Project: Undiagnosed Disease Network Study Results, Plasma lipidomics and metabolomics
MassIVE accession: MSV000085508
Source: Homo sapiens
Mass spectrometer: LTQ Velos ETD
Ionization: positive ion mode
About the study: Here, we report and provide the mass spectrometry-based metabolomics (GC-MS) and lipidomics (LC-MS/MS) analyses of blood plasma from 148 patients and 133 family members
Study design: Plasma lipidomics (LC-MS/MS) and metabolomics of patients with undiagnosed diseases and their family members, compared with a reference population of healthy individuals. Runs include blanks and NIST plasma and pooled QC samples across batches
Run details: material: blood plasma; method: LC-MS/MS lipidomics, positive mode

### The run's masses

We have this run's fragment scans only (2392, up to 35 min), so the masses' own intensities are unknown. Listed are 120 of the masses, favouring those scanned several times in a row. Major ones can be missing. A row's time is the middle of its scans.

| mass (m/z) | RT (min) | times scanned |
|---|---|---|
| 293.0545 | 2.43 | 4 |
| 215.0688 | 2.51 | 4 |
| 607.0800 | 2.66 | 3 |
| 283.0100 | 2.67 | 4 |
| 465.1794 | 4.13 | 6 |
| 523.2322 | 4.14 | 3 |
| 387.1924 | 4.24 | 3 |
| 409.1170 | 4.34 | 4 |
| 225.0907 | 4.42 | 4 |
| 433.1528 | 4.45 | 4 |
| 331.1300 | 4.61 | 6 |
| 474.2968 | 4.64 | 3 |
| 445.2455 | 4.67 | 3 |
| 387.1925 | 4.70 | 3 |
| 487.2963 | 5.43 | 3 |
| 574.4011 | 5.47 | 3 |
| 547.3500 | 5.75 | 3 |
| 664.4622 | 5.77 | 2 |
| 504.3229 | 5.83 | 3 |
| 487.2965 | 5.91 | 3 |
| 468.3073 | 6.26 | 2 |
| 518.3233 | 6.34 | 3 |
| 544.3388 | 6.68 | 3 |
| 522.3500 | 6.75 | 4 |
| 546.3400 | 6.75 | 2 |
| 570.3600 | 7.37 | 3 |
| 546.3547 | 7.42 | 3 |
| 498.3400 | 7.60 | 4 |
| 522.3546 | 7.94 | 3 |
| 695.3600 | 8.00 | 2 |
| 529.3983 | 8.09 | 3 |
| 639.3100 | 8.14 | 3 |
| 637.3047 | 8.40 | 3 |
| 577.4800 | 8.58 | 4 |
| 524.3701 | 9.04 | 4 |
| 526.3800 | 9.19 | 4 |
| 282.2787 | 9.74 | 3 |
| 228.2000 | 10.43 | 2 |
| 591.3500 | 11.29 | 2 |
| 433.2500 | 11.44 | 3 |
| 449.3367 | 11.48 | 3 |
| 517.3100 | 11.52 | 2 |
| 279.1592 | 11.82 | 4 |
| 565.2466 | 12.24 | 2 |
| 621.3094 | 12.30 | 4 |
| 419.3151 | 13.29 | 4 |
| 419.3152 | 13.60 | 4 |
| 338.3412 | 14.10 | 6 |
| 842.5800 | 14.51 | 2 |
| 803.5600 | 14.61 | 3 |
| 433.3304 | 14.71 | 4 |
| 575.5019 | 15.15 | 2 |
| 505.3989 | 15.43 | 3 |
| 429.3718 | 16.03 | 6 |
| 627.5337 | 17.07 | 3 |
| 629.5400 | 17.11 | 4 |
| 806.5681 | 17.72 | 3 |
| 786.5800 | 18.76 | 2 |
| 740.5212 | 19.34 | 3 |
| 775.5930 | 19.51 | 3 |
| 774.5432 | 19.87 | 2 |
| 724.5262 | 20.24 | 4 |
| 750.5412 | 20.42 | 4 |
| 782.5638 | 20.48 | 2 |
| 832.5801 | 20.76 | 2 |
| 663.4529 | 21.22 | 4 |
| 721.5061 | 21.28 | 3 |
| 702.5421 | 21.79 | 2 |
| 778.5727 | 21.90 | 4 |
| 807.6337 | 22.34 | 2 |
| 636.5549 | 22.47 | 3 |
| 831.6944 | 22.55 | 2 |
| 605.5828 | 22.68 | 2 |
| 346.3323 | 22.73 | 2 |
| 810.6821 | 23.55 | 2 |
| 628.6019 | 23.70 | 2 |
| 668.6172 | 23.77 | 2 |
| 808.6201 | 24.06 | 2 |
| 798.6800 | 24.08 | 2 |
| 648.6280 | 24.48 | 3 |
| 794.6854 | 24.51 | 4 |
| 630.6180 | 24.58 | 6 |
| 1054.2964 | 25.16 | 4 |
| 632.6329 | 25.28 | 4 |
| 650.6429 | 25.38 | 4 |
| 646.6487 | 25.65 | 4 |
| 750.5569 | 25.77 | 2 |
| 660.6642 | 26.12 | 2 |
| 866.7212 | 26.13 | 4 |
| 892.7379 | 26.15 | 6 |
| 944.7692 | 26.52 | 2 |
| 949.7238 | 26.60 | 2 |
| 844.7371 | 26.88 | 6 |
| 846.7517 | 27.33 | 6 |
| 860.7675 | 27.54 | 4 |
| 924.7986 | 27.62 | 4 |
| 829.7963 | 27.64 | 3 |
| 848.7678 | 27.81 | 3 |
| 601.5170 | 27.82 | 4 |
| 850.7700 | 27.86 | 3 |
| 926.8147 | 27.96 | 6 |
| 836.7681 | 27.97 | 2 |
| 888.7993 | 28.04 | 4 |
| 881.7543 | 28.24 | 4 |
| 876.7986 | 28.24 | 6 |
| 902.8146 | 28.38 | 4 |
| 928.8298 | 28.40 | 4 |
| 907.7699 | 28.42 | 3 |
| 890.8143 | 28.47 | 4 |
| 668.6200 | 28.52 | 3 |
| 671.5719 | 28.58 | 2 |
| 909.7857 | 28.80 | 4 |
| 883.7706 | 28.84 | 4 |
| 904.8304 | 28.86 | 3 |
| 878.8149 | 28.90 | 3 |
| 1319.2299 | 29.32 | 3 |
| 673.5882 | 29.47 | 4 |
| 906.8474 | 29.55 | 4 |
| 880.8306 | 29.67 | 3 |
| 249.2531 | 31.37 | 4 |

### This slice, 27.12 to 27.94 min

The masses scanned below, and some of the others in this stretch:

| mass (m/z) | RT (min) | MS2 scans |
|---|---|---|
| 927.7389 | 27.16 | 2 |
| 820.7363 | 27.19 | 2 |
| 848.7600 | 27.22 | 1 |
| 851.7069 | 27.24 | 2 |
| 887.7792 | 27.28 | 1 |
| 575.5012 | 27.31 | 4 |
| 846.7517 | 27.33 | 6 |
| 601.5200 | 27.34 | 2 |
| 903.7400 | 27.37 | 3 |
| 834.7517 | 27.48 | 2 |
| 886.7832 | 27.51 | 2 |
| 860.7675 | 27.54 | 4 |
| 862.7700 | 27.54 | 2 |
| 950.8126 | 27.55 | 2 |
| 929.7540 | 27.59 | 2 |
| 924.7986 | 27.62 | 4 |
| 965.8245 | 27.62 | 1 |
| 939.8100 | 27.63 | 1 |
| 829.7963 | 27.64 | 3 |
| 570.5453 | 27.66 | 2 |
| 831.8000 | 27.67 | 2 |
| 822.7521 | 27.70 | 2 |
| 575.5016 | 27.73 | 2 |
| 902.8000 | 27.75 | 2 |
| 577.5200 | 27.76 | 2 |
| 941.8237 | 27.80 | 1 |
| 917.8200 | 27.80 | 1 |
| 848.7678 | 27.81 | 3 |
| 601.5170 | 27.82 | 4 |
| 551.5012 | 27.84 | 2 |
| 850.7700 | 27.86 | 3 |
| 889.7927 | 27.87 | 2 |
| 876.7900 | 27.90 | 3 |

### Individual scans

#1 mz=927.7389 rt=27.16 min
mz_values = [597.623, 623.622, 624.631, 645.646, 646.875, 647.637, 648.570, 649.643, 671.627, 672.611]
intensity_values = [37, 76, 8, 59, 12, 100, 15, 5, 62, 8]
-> Ion formula C59H100NaO6+; adduct and structure open. This scan alone may not settle the call.

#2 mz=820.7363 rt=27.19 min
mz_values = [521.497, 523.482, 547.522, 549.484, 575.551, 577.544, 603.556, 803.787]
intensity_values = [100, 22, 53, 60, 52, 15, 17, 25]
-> Best ion formula, uncertain: C51H98NO6+.

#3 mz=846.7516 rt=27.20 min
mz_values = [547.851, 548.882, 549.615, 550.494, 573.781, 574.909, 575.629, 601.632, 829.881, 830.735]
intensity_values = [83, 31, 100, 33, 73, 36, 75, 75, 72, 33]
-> Ion formula C53H100NO6+; adduct and structure open. This scan alone may not settle the call.

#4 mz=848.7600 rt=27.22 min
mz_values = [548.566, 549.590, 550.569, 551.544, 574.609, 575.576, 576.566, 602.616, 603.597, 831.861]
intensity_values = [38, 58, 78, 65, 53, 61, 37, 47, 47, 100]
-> Best ion formula, uncertain: C53H100NO6+. What was isolated is the M+2 isotope of that ion.

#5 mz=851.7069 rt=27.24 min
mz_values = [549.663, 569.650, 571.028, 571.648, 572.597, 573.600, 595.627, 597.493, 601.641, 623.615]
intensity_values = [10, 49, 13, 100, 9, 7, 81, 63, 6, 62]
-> Best ion formula, uncertain: C53H96NaO6+. This scan alone may not settle the call.

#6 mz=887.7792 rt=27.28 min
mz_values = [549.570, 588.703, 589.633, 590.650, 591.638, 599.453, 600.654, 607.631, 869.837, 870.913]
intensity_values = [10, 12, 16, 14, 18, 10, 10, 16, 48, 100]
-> Best ion formula, uncertain: C55H103N2O6+. This ion alone may not settle the call.

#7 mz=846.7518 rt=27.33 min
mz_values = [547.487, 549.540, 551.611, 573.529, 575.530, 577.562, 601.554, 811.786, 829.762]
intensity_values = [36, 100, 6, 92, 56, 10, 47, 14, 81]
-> Ion formula C53H100NO6+; adduct and structure open. This scan alone may not settle the call. Some main peaks are unassigned, so the spectrum may be mixed.

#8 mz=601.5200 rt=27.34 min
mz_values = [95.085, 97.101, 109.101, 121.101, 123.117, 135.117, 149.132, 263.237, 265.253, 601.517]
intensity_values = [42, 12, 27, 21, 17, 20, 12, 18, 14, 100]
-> Ion C39H69O4+, likely [M+H-H2O]+ of C39H70O5; structure open. (p = 0.84).
Fragment ions:
- 95.085 C7H11+
- 97.101 C7H13+
- 109.101 C8H13+
- 121.101 C9H13+
- 123.117 C9H15+
- 135.117 C10H15+
- 149.132 C11H17+
- 263.237 C18H31O+
- 265.253 C18H33O+
- 601.517 precursor

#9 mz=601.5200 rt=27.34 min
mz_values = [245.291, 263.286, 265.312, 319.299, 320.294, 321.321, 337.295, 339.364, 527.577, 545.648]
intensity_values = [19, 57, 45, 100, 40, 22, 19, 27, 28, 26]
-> Best ion formula, uncertain: C39H69O4+. This scan alone may not settle the call.

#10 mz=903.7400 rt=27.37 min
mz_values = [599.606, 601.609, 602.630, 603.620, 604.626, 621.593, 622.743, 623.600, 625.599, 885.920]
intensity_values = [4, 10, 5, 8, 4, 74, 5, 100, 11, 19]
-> Ion formula C57H100NaO6+; adduct and structure open. This scan alone may not settle the call.

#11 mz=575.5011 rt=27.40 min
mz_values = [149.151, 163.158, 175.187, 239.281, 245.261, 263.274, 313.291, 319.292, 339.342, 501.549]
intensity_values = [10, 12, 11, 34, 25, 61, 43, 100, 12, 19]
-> Ion formula C37H67O4+; adduct and structure open. This scan alone may not settle the call.

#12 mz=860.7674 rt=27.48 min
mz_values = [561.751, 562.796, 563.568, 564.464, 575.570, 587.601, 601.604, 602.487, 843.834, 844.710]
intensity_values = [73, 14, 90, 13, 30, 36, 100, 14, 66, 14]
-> Best ion formula, uncertain: C54H102NO6+. This scan alone may not settle the call.

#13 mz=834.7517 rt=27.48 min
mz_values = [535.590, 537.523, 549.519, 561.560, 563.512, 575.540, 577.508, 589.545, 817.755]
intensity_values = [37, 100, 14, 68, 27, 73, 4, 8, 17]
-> Best ion formula, uncertain: C52H100NO6+.
Fragment ions:
- 537.523 C35H69O3+
- 561.560 C38H73O2+
- 575.540 C38H71O3+

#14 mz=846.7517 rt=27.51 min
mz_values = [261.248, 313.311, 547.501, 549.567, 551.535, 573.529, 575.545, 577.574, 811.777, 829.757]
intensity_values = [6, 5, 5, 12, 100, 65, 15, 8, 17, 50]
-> Ion formula C53H100NO6+; adduct and structure open. This scan alone may not settle the call.

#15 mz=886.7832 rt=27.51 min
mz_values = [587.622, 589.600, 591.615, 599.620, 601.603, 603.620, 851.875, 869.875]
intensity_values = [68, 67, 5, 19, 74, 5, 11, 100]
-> Best ion formula, uncertain: C56H104NO6+.

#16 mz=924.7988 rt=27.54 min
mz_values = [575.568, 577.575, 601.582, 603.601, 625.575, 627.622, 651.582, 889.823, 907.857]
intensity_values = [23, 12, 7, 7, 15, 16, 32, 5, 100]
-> Best ion formula, uncertain: C59H106NO6+. Some main peaks are unassigned, so the spectrum may be mixed.

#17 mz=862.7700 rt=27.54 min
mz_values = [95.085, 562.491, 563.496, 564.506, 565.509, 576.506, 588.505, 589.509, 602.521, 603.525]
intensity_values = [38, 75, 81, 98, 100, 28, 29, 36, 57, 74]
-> Low-mass fragments fit 95.085 C7H11+.

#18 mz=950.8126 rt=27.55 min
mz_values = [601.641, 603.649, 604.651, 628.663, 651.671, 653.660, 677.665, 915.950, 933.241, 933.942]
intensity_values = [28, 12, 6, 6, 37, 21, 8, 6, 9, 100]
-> Ion formula C61H108NO6+; adduct and structure open. This scan alone may not settle the call. Some main peaks are unassigned, so the spectrum may be mixed.

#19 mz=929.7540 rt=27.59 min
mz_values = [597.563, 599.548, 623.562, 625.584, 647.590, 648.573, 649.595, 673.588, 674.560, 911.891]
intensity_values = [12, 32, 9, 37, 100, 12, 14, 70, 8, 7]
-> Ion formula C59H102NaO6+; adduct and structure open. This scan alone may not settle the call.

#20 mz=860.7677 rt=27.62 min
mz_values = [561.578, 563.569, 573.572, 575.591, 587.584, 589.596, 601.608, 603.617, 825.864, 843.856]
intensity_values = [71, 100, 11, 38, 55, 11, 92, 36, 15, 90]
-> Best ion formula, uncertain: C54H102NO6+.

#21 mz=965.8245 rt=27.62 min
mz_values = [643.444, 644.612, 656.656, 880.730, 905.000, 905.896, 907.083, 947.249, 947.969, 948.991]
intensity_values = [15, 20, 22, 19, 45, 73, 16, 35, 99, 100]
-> Best ion formula, uncertain: C61H109N2O6+. This ion alone may not settle the call.

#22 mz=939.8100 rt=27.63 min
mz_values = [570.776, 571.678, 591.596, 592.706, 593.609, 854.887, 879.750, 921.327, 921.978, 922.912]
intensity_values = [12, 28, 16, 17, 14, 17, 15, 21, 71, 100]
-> Best ion formula, uncertain: C59H107N2O6+. This ion alone may not settle the call.

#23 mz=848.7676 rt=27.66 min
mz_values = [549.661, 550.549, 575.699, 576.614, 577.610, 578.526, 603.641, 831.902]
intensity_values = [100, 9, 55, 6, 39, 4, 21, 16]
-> Best ion formula, uncertain: C53H102NO6+.

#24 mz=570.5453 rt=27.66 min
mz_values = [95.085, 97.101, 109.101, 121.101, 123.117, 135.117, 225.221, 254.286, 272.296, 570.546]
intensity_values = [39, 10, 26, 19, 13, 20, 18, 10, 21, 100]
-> Best ion formula, uncertain: C35H72NO4+. This scan alone may not settle the call. (p = 0.63).
Fragment ions:
- 95.085 C7H11+
- 97.101 C7H13+
- 109.101 C8H13+
- 121.101 C9H13+
- 123.117 C9H15+
- 135.117 C10H15+
- 225.221 C15H29O+
- 570.546 precursor

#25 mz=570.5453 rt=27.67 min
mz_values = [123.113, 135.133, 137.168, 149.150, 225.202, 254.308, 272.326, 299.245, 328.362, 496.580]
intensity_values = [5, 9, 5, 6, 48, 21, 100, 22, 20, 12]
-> Best ion formula, uncertain: C35H72NO4+. This scan alone may not settle the call.

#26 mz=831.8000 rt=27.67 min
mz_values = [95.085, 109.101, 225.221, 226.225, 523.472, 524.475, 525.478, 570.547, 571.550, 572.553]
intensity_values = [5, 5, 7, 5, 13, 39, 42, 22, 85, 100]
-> Low-mass fragments fit 109.101 C8H13+, 95.085 C7H11+.

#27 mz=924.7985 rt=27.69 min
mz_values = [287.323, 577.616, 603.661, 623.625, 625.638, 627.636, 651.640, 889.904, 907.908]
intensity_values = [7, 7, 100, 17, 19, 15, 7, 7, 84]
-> Ion formula C59H106NO6+; adduct and structure open. This scan alone may not settle the call.

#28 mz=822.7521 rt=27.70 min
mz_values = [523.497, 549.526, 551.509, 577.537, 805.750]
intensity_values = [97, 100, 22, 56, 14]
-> Ion formula C51H100NO6+; adduct and structure open. (p = 0.97). Class: Glycerolipids. This scan alone may not settle the call.
Fragment ions:
- 549.526 C36H69O3+

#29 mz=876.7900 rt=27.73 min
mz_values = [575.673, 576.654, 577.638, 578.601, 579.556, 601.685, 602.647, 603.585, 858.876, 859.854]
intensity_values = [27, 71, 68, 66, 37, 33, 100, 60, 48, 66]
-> Best ion formula, uncertain: C55H104NO6+. What was isolated is the M+2 isotope of that ion.

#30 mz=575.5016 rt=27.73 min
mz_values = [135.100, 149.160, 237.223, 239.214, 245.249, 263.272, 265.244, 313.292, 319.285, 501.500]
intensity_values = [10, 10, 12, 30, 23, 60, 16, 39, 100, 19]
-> Ion formula C37H67O4+; adduct and structure open. This scan alone may not settle the call.

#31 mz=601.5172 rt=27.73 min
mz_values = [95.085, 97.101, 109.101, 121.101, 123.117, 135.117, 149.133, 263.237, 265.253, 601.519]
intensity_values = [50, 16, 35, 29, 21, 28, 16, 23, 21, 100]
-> Best ion formula, uncertain: C39H69O4+. (p = 0.85).
Fragment ions:
- 95.085 C7H11+
- 97.101 C7H13+
- 109.101 C8H13+
- 121.101 C9H13+
- 123.117 C9H15+
- 135.117 C10H15+
- 149.133 C11H17+
- 263.237 C18H31O+
- 265.253 C18H33O+
- 601.519 precursor

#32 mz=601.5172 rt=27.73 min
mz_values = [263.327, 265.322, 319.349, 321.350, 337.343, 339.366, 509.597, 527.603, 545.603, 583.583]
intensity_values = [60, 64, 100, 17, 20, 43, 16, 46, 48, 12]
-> Best ion formula, uncertain: C39H69O4+. This scan alone may not settle the call.

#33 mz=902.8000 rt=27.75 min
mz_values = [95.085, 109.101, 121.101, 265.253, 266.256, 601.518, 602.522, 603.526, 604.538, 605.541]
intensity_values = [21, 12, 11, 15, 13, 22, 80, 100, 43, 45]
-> Low-mass fragments fit 121.101 C9H13+, 109.101 C8H13+, 95.085 C7H11+.

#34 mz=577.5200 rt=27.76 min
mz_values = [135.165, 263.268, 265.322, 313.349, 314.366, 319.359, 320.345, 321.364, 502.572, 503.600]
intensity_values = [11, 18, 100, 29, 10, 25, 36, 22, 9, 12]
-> Ion formula C37H69O4+; adduct and structure open. This scan alone may not settle the call.

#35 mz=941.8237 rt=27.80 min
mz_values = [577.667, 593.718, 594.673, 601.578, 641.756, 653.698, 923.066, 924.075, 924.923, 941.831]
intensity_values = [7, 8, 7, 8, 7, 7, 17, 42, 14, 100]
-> Best ion formula, uncertain: C59H109N2O6+. This ion alone may not settle the call.

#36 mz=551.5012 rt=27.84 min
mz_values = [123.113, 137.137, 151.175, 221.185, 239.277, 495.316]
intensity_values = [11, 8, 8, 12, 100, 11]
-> Ion formula C35H67O4+; adduct and structure open. This scan alone may not settle the call.

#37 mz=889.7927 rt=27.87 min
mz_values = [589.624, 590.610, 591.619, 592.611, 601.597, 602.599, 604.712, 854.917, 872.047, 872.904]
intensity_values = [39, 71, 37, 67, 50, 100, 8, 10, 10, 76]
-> Best ion formula, uncertain: C55H105N2O6+. This ion alone may not settle the call.

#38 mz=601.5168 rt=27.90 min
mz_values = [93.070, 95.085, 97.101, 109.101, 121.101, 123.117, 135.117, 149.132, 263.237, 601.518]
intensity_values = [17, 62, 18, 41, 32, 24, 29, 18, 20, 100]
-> Ion C39H69O4+, likely [M+H-H2O]+ of C39H70O5; structure open. (p = 0.85).
Fragment ions:
- 93.070 C7H9+
- 95.085 C7H11+
- 97.101 C7H13+
- 109.101 C8H13+
- 121.101 C9H13+
- 123.117 C9H15+
- 135.117 C10H15+
- 149.132 C11H17+
- 263.237 C18H31O+
- 601.518 precursor

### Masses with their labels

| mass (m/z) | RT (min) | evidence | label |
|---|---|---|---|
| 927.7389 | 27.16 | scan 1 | probably C59H100NaO6+ |
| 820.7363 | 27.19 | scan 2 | tentatively C51H98NO6+ |
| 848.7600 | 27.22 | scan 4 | perhaps an isotope peak of C53H100NO6+ |
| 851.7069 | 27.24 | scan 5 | tentatively C53H96NaO6+ |
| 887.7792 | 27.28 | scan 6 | tentatively C55H103N2O6+ |
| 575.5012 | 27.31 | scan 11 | probably C37H67O4+ |
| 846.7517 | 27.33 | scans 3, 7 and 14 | probably C53H100NO6+ |
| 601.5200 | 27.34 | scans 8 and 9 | probably C39H70O5 [M+H-H2O]+ |
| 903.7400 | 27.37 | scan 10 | probably C57H100NaO6+ |
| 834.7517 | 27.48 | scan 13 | tentatively C52H100NO6+ |
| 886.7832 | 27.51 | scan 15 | tentatively C56H104NO6+ |
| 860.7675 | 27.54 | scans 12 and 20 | tentatively C54H102NO6+ |
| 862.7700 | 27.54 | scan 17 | unlabelled |
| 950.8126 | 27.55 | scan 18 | probably C61H108NO6+ (the spectrum may be mixed) |
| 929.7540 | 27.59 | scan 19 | probably C59H102NaO6+ |
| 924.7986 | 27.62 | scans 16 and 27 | tentatively C59H106NO6+ (the spectrum may be mixed) |
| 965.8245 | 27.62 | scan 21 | tentatively C61H109N2O6+ |
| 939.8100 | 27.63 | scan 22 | tentatively C59H107N2O6+ |
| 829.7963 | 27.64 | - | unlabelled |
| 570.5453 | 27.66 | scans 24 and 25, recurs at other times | tentatively C35H72NO4+ (perhaps background, or a peak's tail) |
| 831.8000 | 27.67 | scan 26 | unlabelled |
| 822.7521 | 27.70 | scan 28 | probably C51H100NO6+ |
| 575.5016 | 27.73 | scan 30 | probably C37H67O4+ |
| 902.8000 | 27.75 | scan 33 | unlabelled |
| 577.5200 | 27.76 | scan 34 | probably C37H69O4+ |
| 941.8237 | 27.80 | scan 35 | tentatively C59H109N2O6+ |
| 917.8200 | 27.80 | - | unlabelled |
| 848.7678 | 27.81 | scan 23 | tentatively C53H102NO6+ |
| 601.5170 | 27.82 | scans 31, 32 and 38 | probably C39H70O5 [M+H-H2O]+ |
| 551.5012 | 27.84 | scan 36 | probably C35H67O4+ |
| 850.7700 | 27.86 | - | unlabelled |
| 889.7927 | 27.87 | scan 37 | tentatively C55H105N2O6+ |
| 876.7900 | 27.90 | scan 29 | perhaps an isotope peak of C55H104NO6+ |